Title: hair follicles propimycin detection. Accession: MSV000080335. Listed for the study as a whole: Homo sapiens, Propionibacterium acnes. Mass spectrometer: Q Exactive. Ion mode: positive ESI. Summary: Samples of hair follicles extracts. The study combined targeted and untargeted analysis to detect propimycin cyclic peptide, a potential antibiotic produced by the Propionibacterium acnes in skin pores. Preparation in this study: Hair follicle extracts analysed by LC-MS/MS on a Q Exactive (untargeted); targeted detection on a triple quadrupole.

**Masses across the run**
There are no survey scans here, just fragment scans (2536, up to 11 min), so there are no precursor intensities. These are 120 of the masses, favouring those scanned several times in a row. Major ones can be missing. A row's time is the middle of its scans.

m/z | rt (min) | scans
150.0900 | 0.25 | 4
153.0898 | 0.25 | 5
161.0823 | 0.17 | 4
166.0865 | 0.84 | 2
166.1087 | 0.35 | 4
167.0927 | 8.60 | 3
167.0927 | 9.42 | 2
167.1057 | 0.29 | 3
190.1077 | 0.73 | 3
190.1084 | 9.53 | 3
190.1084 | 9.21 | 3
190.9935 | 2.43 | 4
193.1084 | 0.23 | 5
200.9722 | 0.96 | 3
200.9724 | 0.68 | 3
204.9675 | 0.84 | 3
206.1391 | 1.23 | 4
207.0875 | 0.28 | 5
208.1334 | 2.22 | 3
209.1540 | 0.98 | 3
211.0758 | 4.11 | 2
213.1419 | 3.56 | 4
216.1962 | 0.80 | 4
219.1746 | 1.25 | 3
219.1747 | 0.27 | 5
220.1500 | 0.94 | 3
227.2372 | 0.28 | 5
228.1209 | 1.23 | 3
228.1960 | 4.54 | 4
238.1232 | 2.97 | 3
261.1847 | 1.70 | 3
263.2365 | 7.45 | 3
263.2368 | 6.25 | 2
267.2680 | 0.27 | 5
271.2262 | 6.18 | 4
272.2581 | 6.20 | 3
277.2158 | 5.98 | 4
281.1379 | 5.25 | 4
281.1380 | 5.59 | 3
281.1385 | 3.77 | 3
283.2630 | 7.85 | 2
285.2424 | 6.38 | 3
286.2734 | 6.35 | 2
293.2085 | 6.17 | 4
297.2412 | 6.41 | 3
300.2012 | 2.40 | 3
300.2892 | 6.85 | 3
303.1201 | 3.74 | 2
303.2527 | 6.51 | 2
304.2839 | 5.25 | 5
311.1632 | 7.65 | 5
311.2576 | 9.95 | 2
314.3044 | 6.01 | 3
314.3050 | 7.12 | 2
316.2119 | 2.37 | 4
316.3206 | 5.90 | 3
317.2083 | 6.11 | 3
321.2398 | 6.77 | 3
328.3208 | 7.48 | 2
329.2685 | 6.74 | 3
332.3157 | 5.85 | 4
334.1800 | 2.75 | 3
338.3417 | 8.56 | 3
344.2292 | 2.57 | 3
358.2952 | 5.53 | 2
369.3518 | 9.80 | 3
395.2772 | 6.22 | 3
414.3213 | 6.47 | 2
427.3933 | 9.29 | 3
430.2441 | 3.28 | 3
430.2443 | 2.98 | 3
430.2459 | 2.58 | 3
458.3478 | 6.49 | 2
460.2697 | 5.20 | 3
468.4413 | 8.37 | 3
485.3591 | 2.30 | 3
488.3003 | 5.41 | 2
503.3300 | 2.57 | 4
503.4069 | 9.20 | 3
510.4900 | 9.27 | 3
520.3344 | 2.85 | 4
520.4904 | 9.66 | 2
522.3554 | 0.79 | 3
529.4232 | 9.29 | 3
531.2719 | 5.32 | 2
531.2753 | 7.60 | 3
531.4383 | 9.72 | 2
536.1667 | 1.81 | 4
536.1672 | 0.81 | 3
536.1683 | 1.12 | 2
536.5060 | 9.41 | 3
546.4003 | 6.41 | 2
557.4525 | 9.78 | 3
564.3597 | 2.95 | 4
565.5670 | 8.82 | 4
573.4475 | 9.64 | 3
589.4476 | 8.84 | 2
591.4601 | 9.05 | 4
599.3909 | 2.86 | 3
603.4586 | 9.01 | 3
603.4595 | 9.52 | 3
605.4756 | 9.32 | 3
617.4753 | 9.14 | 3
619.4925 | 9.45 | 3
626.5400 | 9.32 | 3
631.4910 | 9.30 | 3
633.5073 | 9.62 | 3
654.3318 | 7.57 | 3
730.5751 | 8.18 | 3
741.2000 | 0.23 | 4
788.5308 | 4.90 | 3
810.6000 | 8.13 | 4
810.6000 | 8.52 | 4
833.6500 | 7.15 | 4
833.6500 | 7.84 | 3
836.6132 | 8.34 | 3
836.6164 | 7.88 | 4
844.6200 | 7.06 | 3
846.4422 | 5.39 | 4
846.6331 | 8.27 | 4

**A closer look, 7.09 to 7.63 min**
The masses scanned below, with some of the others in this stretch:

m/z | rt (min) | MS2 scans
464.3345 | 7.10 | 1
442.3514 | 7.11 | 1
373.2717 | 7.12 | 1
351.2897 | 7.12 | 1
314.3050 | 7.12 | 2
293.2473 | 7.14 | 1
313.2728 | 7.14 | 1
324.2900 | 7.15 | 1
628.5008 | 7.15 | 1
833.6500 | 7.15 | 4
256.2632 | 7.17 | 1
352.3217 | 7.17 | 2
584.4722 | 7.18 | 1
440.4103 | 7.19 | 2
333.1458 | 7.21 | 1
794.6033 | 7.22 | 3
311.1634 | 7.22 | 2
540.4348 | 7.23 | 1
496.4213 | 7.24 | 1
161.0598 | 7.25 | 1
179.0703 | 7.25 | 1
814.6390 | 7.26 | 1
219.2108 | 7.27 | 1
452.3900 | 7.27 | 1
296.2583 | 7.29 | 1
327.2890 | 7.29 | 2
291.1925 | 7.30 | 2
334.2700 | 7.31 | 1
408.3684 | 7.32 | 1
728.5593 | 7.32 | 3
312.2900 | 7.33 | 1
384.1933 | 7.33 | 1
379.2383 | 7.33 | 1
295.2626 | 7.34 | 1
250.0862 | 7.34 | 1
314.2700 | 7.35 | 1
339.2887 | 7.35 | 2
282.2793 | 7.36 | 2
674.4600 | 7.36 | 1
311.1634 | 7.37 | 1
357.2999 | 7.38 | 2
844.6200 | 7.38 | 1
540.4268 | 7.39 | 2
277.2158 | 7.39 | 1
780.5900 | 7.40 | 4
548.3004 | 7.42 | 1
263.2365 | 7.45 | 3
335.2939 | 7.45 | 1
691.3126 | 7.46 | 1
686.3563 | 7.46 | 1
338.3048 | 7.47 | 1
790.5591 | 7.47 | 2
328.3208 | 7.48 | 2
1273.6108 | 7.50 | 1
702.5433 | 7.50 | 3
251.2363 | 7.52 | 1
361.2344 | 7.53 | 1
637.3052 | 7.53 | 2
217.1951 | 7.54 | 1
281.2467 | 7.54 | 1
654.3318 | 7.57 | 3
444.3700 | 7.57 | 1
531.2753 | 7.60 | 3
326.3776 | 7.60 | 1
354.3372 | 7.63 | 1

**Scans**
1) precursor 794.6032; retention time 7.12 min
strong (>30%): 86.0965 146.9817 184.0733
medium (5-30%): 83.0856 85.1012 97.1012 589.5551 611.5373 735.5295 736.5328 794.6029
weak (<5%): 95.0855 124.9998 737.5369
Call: The ion is C44H86NNaO7P+. Confidence 0.91. Class: Glycerophospholipids. A better scan would help confirm this.
Fragment ions: 794.6029 C44H86NNaO7P+ (precursor); 735.5295 C41H77NaO7P+ (loss of C3H9N); 146.9817 C2H5NaO4P+; 97.1012 C7H13+; 86.0965 C5H12N+; 85.1012 C6H13+; 83.0856 C6H11+

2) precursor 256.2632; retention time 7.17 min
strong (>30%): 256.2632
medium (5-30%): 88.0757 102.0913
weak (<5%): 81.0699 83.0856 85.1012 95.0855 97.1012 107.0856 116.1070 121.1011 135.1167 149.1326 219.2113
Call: Tentative: Palmitamide (C16H33NO, [M+H]+), CCCCCCCCCCCCCCCC(N)=O, or a close isomer. In shorthand, FA 16:0 amide. Chain isomers are possible. (Lipids and lipid-like molecules / Fatty Acyls).
Fragment ions: 256.2632 C16H34NO+ (precursor); 116.1070 C6H14NO+; 107.0856 C8H11+; 102.0913 C5H12NO+; 97.1012 C7H13+; 95.0855 C7H11+; 88.0757 C4H10NO+; 85.1012 C6H13+; 83.0856 C6H11+; 81.0699 C6H9+

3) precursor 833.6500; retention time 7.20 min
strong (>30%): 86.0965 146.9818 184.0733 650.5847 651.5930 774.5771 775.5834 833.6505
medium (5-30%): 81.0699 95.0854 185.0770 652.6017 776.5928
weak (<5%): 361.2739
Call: Likely formula C47H91N2O6P ([M+Na]+, ion C47H91N2NaO6P+). Confidence 0.96. Class: Sphingolipids.
Fragment ions: 833.6505 C47H91N2NaO6P+ (precursor); 776.5928 C44H84NNaO6P+ (loss of C3H7N); 775.5834 C44H83NNaO6P+•; 774.5771 C44H82NNaO6P+ (loss of C3H9N); 146.9818 C2H5NaO4P+; 95.0854 C7H11+; 86.0965 C5H12N+; 81.0699 C6H9+

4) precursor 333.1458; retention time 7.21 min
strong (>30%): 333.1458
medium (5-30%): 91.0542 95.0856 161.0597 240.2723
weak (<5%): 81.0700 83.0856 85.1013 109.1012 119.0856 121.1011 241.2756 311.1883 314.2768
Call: Avobenzone, COc1ccc(C(=O)CC(=O)c2ccc(C(C)(C)C)cc2)cc1; C20H22O3, [M+Na]+. No standard was run. Confidence 0.90. Class: Linear 1,3-diarylpropanoids. This ion alone may not settle the call.
Fragment ions: 333.1458 C20H22NaO3+ (precursor); 161.0597 C10H9O2+; 119.0856 C9H11+; 109.1012 C8H13+; 95.0856 C7H11+; 91.0542 C7H7+; 85.1013 C6H13+; 83.0856 C6H11+; 81.0700 C6H9+

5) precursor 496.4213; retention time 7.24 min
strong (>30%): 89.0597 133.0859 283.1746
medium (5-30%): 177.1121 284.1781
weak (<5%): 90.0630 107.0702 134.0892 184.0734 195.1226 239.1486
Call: Likely formula C26H54O7 ([M+NH4]+, ion C26H58NO7+). Confidence 0.92. Class: Organooxygen compounds.
Fragment ions: 283.1746 C12H27O7+; 195.1226 C8H19O5+

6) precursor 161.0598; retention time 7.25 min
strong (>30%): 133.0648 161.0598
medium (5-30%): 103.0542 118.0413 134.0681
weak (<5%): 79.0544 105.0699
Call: The ion is C10H9O2+. Possibly formed in the source. Confidence 0.99.
Fragment ions: 161.0598 C10H9O2+ (precursor); 133.0648 C9H9O+ (loss of CO); 105.0699 C8H9+ (loss of C2O2); 103.0542 C8H7+ (loss of C2H2O2); 79.0544 C6H7+ (loss of C4H2O2)

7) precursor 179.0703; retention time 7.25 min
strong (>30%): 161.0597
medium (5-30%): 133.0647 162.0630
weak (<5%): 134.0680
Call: The ion is C10H11O3+. Confidence 1.00. Class: Cinnamic acids and derivatives. Possibly formed in the source.
Fragment ions: 161.0597 C10H9O2+ (loss of H2O); 133.0647 C9H9O+ (loss of CH2O2)

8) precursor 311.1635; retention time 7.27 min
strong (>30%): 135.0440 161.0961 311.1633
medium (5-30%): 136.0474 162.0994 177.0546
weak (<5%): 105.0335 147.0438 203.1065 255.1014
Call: Comes out with scan 4, and the two masses fit one molecule, C20H22O3, as [M+Na]+ there and [M+H]+ here. [M+H]+, C20H22O3, COc1ccc(C(=O)CC(=O)c2ccc(C(C)(C)C)cc2)cc1, Avobenzone [level 2].
Fragment ions: 311.1633 C20H23O3+ (precursor); 255.1014 C16H15O3+ (loss of C4H8); 203.1065 C13H15O2+; 177.0546 C10H9O3+; 161.0961 C11H13O+; 147.0438 C9H7O2+; 135.0440 C8H7O2+ methylenedioxybenzyl or methoxybenzoyl; 105.0335 C7H5O+ benzoyl

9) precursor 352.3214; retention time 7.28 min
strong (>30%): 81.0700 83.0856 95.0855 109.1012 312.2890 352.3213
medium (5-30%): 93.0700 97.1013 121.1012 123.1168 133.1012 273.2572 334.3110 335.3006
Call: The ion is C22H42NO2+. Confidence 1.00.
Fragment ions: 352.3213 C22H42NO2+ (precursor); 334.3110 C22H40NO+ (loss of H2O); 312.2890 C19H38NO2+ (loss of C3H4); 273.2572 C20H33+; 133.1012 C10H13+; 109.1012 C8H13+; 97.1013 C7H13+; 95.0855 C7H11+; 93.0700 C7H9+; 83.0856 C6H11+; 81.0700 C6H9+

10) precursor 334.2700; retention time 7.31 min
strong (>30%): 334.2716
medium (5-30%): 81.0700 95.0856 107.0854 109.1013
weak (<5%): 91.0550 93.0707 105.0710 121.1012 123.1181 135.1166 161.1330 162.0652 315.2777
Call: Tentative composition C19H37NNaO2+. This ion alone may not settle the call. Confidence 0.78.
Fragment ions: 334.2716 C19H37NNaO2+ (precursor); 161.1330 C12H17+; 135.1166 C10H15+; 109.1013 C8H13+; 107.0854 C8H11+; 105.0710 C8H9+; 95.0856 C7H11+; 93.0707 C7H9+; 91.0550 C7H7+; 81.0700 C6H9+

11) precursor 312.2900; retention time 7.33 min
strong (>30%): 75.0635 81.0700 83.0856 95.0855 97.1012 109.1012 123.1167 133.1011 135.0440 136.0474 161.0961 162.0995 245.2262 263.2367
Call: Tentative composition C19H38NO2+. Confidence 0.70.
Fragment ions: 263.2367 C18H31O+; 245.2262 C18H29+; 133.1011 C10H13+; 109.1012 C8H13+; 97.1012 C7H13+; 95.0855 C7H11+; 83.0856 C6H11+; 81.0700 C6H9+

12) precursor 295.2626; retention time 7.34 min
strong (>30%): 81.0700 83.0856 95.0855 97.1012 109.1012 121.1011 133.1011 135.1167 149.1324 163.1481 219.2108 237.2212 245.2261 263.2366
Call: The ion is C19H35O2+. Confidence 1.00.
Fragment ions: 263.2366 C18H31O+ (loss of CH4O); 245.2261 C18H29+; 237.2212 C16H29O+ (loss of C3H6O); 219.2108 C16H27+ (loss of C3H8O2); 163.1481 C12H19+; 149.1324 C11H17+; 135.1167 C10H15+; 133.1011 C10H13+; 109.1012 C8H13+; 97.1012 C7H13+; 95.0855 C7H11+; 83.0856 C6H11+; 81.0700 C6H9+

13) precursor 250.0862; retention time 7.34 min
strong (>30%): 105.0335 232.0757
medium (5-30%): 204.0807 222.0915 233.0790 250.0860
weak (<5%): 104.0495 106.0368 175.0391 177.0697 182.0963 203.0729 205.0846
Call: The ion is C16H12NO2+. Confidence 1.00.
Fragment ions: 250.0860 C16H12NO2+ (precursor); 232.0757 C16H10NO+ (loss of H2O); 222.0915 C15H12NO+ (loss of CO); 204.0807 C15H10N+ (loss of CH2O2); 105.0335 C7H5O+

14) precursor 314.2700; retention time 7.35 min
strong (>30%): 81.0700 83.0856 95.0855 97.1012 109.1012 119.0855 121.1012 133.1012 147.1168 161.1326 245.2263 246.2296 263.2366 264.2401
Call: Tentative composition C18H36NO3+. Confidence 0.84.
Fragment ions: 161.1326 C12H17+; 147.1168 C11H15+; 133.1012 C10H13+; 119.0855 C9H11+; 109.1012 C8H13+; 97.1012 C7H13+; 95.0855 C7H11+; 83.0856 C6H11+; 81.0700 C6H9+

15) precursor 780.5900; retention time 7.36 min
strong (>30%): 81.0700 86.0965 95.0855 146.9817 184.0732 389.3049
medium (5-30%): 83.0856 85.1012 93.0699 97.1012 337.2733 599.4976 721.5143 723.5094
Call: Tentative composition C45H83NO7P+. Confidence 0.83. Class: Glycerophospholipids.
Fragment ions: 721.5143 C42H74O7P+ (loss of C3H9N); 389.3049 C25H41O3+; 337.2733 C21H37O3+; 184.0732 C5H15NO4P+; 97.1012 C7H13+; 95.0855 C7H11+; 93.0699 C7H9+; 86.0965 C5H12N+; 85.1012 C6H13+; 83.0856 C6H11+; 81.0700 C6H9+

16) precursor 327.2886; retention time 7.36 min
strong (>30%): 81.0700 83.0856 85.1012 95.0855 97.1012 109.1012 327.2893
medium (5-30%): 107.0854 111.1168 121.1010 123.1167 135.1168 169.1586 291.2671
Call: The ion is C20H39O3+. Confidence 0.99.
Fragment ions: 327.2893 C20H39O3+ (precursor); 291.2671 C20H35O+ (loss of 2 H2O); 169.1586 C11H21O+; 135.1168 C10H15+; 111.1168 C8H15+; 109.1012 C8H13+; 107.0854 C8H11+; 97.1012 C7H13+; 95.0855 C7H11+; 85.1012 C6H13+; 83.0856 C6H11+; 81.0700 C6H9+

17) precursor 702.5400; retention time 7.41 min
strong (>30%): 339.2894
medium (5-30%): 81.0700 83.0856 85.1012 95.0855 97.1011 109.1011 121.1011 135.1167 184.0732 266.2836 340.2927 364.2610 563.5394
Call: The ion is C39H77NO7P+. Confidence 1.00. Class: Glycerophospholipids.
Fragment ions: 563.5394 C37H71O3+; 364.2610 C18H39NO4P+; 339.2894 C21H39O3+; 266.2836 C18H36N+; 184.0732 C5H15NO4P+; 135.1167 C10H15+; 109.1011 C8H13+; 97.1011 C7H13+; 95.0855 C7H11+; 85.1012 C6H13+; 83.0856 C6H11+; 81.0700 C6H9+

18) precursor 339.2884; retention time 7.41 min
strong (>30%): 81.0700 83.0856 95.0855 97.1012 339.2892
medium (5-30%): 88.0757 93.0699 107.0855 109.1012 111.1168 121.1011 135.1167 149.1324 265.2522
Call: The ion is C21H39O3+. Confidence 1.00. Class: Glycerolipids. Possibly formed in the source.
Fragment ions: 339.2892 C21H39O3+ (precursor); 265.2522 C18H33O+ (loss of C3H6O2); 149.1324 C11H17+; 135.1167 C10H15+; 111.1168 C8H15+; 109.1012 C8H13+; 107.0855 C8H11+; 97.1012 C7H13+; 95.0855 C7H11+; 93.0699 C7H9+; 83.0856 C6H11+; 81.0700 C6H9+

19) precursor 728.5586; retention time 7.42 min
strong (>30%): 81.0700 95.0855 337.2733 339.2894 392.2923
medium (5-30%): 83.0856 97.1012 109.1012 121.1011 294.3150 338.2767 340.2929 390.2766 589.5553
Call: Likely formula C41H78NO7P ([M+H]+, ion C41H79NO7P+). Confidence 0.91. Class: Glycerophospholipids.
Fragment ions: 589.5553 C39H73O3+; 339.2894 C21H39O3+; 337.2733 C21H37O3+; 294.3150 C20H40N+; 109.1012 C8H13+; 97.1012 C7H13+; 95.0855 C7H11+; 83.0856 C6H11+; 81.0700 C6H9+

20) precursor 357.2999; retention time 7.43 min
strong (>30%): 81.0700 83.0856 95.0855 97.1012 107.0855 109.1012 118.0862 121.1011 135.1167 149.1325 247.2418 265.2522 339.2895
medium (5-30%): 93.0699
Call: MG 18:1, C21H40O4, [M+H]+ (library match).
Fragment ions: 339.2895 C21H39O3+ (loss of H2O); 265.2522 C18H33O+ (loss of C3H8O3); 247.2418 C18H31+; 149.1325 C11H17+; 135.1167 C10H15+; 109.1012 C8H13+; 107.0855 C8H11+; 97.1012 C7H13+; 95.0855 C7H11+; 93.0699 C7H9+; 83.0856 C6H11+; 81.0700 C6H9+

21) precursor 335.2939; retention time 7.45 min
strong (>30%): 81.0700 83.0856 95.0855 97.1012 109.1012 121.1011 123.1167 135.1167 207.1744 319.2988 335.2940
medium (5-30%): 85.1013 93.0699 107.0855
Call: Likely formula C22H38O2 ([M+H]+, ion C22H39O2+). Confidence 0.75.
Fragment ions: 335.2940 C22H39O2+ (precursor); 207.1744 C14H23O+; 135.1167 C10H15+; 109.1012 C8H13+; 107.0855 C8H11+; 97.1012 C7H13+; 95.0855 C7H11+; 93.0699 C7H9+; 85.1013 C6H13+; 83.0856 C6H11+; 81.0700 C6H9+

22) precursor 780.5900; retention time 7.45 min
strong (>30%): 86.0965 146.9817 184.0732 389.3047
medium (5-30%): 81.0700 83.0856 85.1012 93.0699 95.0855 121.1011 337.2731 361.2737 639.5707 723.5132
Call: The ion is C45H83NO7P+. Confidence 0.98. Class: Glycerophospholipids.
Fragment ions: 639.5707 C43H75O3+; 389.3047 C25H41O3+; 361.2737 C23H37O3+; 337.2731 C21H37O3+; 184.0732 C5H15NO4P+; 95.0855 C7H11+; 93.0699 C7H9+; 86.0965 C5H12N+; 85.1012 C6H13+; 83.0856 C6H11+; 81.0700 C6H9+

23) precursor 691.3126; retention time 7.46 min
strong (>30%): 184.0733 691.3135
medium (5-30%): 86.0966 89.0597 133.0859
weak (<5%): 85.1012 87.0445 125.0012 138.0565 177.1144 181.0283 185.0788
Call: By mass alone: 89.0597 C4H9O2+, 86.0966 C5H12N+. Possible markers: 89.0597 (polyethylene glycol unit). Formula: undetermined. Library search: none.

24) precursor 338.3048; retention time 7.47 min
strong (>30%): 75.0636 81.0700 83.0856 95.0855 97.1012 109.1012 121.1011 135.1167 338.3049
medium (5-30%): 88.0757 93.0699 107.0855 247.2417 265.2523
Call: The ion is C21H40NO2+. Confidence 0.96.
Fragment ions: 338.3049 C21H40NO2+ (precursor); 265.2523 C18H33O+ (loss of C3H7NO); 247.2417 C18H31+ (loss of C3H9NO2); 135.1167 C10H15+; 109.1012 C8H13+; 107.0855 C8H11+; 97.1012 C7H13+; 95.0855 C7H11+; 93.0699 C7H9+; 88.0757 C4H10NO+; 83.0856 C6H11+; 81.0700 C6H9+

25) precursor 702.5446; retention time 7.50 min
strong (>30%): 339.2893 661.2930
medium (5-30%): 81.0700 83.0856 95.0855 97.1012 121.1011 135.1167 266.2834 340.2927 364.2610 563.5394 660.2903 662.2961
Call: The ion is C39H77NO7P+. Confidence 1.00. Class: Glycerophospholipids.
Fragment ions: 563.5394 C37H71O3+; 364.2610 C18H39NO4P+; 339.2893 C21H39O3+; 266.2834 C18H36N+; 135.1167 C10H15+; 97.1012 C7H13+; 95.0855 C7H11+; 83.0856 C6H11+; 81.0700 C6H9+

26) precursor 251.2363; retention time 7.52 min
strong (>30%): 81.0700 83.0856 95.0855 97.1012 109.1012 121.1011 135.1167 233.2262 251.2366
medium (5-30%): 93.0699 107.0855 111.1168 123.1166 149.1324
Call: The ion is C17H31O+. Confidence 1.00.
Fragment ions: 251.2366 C17H31O+ (precursor); 233.2262 C17H29+ (loss of H2O); 149.1324 C11H17+; 135.1167 C10H15+; 111.1168 C8H15+; 109.1012 C8H13+; 107.0855 C8H11+; 97.1012 C7H13+; 95.0855 C7H11+; 93.0699 C7H9+; 83.0856 C6H11+; 81.0700 C6H9+

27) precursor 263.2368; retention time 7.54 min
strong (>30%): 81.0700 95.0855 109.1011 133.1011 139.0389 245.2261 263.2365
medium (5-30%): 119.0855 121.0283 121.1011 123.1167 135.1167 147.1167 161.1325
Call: The ion is C18H31O+. Confidence 1.00. Class: Fatty Acyls.
Fragment ions: 263.2365 C18H31O+ (precursor); 245.2261 C18H29+ (loss of H2O); 161.1325 C12H17+; 147.1167 C11H15+; 135.1167 C10H15+; 133.1011 C10H13+; 119.0855 C9H11+; 109.1011 C8H13+; 95.0855 C7H11+; 81.0700 C6H9+

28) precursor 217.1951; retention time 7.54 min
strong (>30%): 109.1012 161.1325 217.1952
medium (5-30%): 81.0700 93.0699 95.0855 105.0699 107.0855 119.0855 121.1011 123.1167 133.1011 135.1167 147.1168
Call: The ion is C16H25+. Confidence 1.00.
Fragment ions: 217.1952 C16H25+ (precursor); 161.1325 C12H17+ (loss of C4H8); 147.1168 C11H15+ (loss of C5H10); 135.1167 C10H15+ (loss of C6H10); 133.1011 C10H13+ (loss of C6H12); 119.0855 C9H11+ (loss of C7H14); 109.1012 C8H13+; 107.0855 C8H11+; 105.0699 C8H9+; 95.0855 C7H11+; 93.0699 C7H9+; 81.0700 C6H9+

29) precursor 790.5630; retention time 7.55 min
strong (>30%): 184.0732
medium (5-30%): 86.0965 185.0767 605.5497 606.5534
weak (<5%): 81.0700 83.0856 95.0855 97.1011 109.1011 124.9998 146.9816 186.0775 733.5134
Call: Likely formula C42H80NO10P ([M+H]+, ion C42H81NO10P+). Confidence 0.91. Class: Glycerophospholipids.
Fragment ions: 605.5497 C39H73O4+; 184.0732 C5H15NO4P+; 124.9998 C2H6O4P+; 95.0855 C7H11+; 86.0965 C5H12N+

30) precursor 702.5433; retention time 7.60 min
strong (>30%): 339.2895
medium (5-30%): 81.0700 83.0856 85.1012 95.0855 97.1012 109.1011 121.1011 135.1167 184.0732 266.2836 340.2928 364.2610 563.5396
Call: The ion is C39H77NO7P+. Confidence 1.00. Class: Glycerophospholipids.
Fragment ions: 563.5396 C37H71O3+; 364.2610 C18H39NO4P+; 339.2895 C21H39O3+; 266.2836 C18H36N+; 184.0732 C5H15NO4P+; 135.1167 C10H15+; 109.1011 C8H13+; 97.1012 C7H13+; 95.0855 C7H11+; 85.1012 C6H13+; 83.0856 C6H11+; 81.0700 C6H9+

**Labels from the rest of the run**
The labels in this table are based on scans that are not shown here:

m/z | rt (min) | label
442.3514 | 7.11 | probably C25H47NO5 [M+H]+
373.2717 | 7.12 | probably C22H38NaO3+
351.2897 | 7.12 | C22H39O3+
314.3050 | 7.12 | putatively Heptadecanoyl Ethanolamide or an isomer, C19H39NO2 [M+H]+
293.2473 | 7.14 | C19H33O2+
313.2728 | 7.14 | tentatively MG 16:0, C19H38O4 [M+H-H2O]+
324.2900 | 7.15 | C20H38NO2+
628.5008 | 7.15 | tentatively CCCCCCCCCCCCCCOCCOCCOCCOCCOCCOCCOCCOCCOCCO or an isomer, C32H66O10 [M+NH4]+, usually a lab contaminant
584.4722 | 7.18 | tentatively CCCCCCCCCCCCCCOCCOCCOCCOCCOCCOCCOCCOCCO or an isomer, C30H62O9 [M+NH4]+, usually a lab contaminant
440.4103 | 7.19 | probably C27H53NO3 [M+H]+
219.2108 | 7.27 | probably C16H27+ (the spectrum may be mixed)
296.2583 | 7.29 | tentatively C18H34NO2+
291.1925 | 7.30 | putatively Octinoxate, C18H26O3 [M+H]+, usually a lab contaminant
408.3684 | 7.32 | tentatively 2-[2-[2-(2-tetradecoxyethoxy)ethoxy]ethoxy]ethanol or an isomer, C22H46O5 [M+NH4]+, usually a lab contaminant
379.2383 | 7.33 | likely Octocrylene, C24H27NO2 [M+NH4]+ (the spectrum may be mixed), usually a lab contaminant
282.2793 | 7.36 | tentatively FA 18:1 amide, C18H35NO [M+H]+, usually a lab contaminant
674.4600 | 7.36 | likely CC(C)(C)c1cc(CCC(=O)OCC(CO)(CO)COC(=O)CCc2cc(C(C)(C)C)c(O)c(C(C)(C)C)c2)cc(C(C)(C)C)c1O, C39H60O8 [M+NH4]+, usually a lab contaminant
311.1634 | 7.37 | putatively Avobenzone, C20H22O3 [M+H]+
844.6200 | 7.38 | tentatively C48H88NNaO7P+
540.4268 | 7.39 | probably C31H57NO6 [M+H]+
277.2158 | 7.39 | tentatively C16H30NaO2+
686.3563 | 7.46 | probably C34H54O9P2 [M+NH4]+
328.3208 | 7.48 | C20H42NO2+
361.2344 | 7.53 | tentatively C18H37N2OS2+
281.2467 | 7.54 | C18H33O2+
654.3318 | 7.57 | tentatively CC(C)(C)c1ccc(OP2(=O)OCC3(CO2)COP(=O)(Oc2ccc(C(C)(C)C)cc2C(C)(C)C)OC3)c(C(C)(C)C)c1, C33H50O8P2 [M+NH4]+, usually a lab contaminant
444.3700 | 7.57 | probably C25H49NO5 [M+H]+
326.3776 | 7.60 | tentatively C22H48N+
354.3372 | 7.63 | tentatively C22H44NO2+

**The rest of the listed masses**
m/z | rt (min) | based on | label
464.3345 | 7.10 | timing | probably [M+Na]+ of the molecule that gives 442.3514 (C25H47NO5)
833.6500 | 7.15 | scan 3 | probably C47H91N2O6P [M+Na]+
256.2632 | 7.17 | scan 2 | tentatively Palmitamide or an isomer, C16H33NO [M+H]+, usually a lab contaminant
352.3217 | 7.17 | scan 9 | C22H42NO2+
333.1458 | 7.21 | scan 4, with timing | probably [M+Na]+ of the molecule that gives 311.1634 (putatively Avobenzone)
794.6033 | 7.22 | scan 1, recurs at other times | probably C44H86NNaO7P+ (perhaps background, or a peak's tail)
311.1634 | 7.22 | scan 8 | putatively Avobenzone, C20H22O3 [M+H]+
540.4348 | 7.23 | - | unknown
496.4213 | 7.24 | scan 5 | probably C26H54O7 [M+NH4]+
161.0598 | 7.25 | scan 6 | C10H9O2+
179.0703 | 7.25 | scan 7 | C10H11O3+
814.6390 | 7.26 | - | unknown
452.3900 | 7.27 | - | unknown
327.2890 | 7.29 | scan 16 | C20H39O3+
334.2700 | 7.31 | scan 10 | tentatively C19H37NNaO2+
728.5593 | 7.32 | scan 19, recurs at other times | probably C41H78NO7P [M+H]+ (perhaps background, or a peak's tail)
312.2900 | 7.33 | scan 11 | tentatively C19H38NO2+
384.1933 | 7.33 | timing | probably [M+Na]+ of the molecule that gives 379.2383 (likely Octocrylene), usually a lab contaminant
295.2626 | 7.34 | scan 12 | C19H35O2+
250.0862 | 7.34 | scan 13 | C16H12NO2+
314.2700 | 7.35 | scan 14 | tentatively C18H36NO3+
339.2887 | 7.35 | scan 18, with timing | probably [M+H-H2O]+ of the molecule that gives 357.2999 (putatively MG 18:1)
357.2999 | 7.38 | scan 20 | putatively MG 18:1, C21H40O4 [M+H]+
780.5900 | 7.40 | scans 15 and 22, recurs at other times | tentatively C45H83NO7P+ (perhaps background, or a peak's tail)
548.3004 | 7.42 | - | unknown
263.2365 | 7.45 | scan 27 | C18H31O+
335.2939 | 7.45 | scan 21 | probably C22H38O2 [M+H]+
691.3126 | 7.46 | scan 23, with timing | probably [M+Na]+ of the molecule that gives 686.3563 (C34H54O9P2)
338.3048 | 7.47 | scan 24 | C21H40NO2+
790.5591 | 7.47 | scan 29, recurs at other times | probably C42H80NO10P [M+H]+ (perhaps background, or a peak's tail)
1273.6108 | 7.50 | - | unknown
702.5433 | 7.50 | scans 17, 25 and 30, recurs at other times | C39H77NO7P+ (perhaps background, or a peak's tail)
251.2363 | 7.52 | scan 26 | C17H31O+
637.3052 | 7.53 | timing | probably [M+H]+ of the molecule that gives 654.3318 (C33H50O8P2), usually a lab contaminant
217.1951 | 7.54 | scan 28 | C16H25+
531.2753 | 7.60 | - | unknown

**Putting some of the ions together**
- At 7.11 min, 2 masses probably come from one molecule, C25H47NO5: 442.3514 [M+H]+ and 464.3345 [M+Na]+.
- At 7.22 min, 2 masses probably come from one molecule, putatively Avobenzone (C20H22O3): 311.1634 [M+H]+ and 333.1458 [M+Na]+.
- At 7.33 min, 2 masses probably come from one molecule, likely Octocrylene (C24H27NO2), usually a lab contaminant: 379.2383 [M+NH4]+ and 384.1933 [M+Na]+.
- At 7.38 min, 2 masses probably come from one molecule, putatively MG 18:1 (C21H40O4): 357.2999 [M+H]+ and 339.2887 [M+H-H2O]+.
- At 7.46 min, 2 masses probably come from one molecule, C34H54O9P2: 686.3563 [M+NH4]+ and 691.3126 [M+Na]+.
- At 7.57 min, 2 masses probably come from one molecule, tentatively CC(C)(C)c1ccc(OP2(=O)OCC3(CO2)COP(=O)(Oc2ccc(C(C)(C)C)cc2C(C)(C)C)OC3)c(C(C)(C)C)c1 (C33H50O8P2), usually a lab contaminant: 654.3318 [M+NH4]+ and 637.3052 [M+H]+.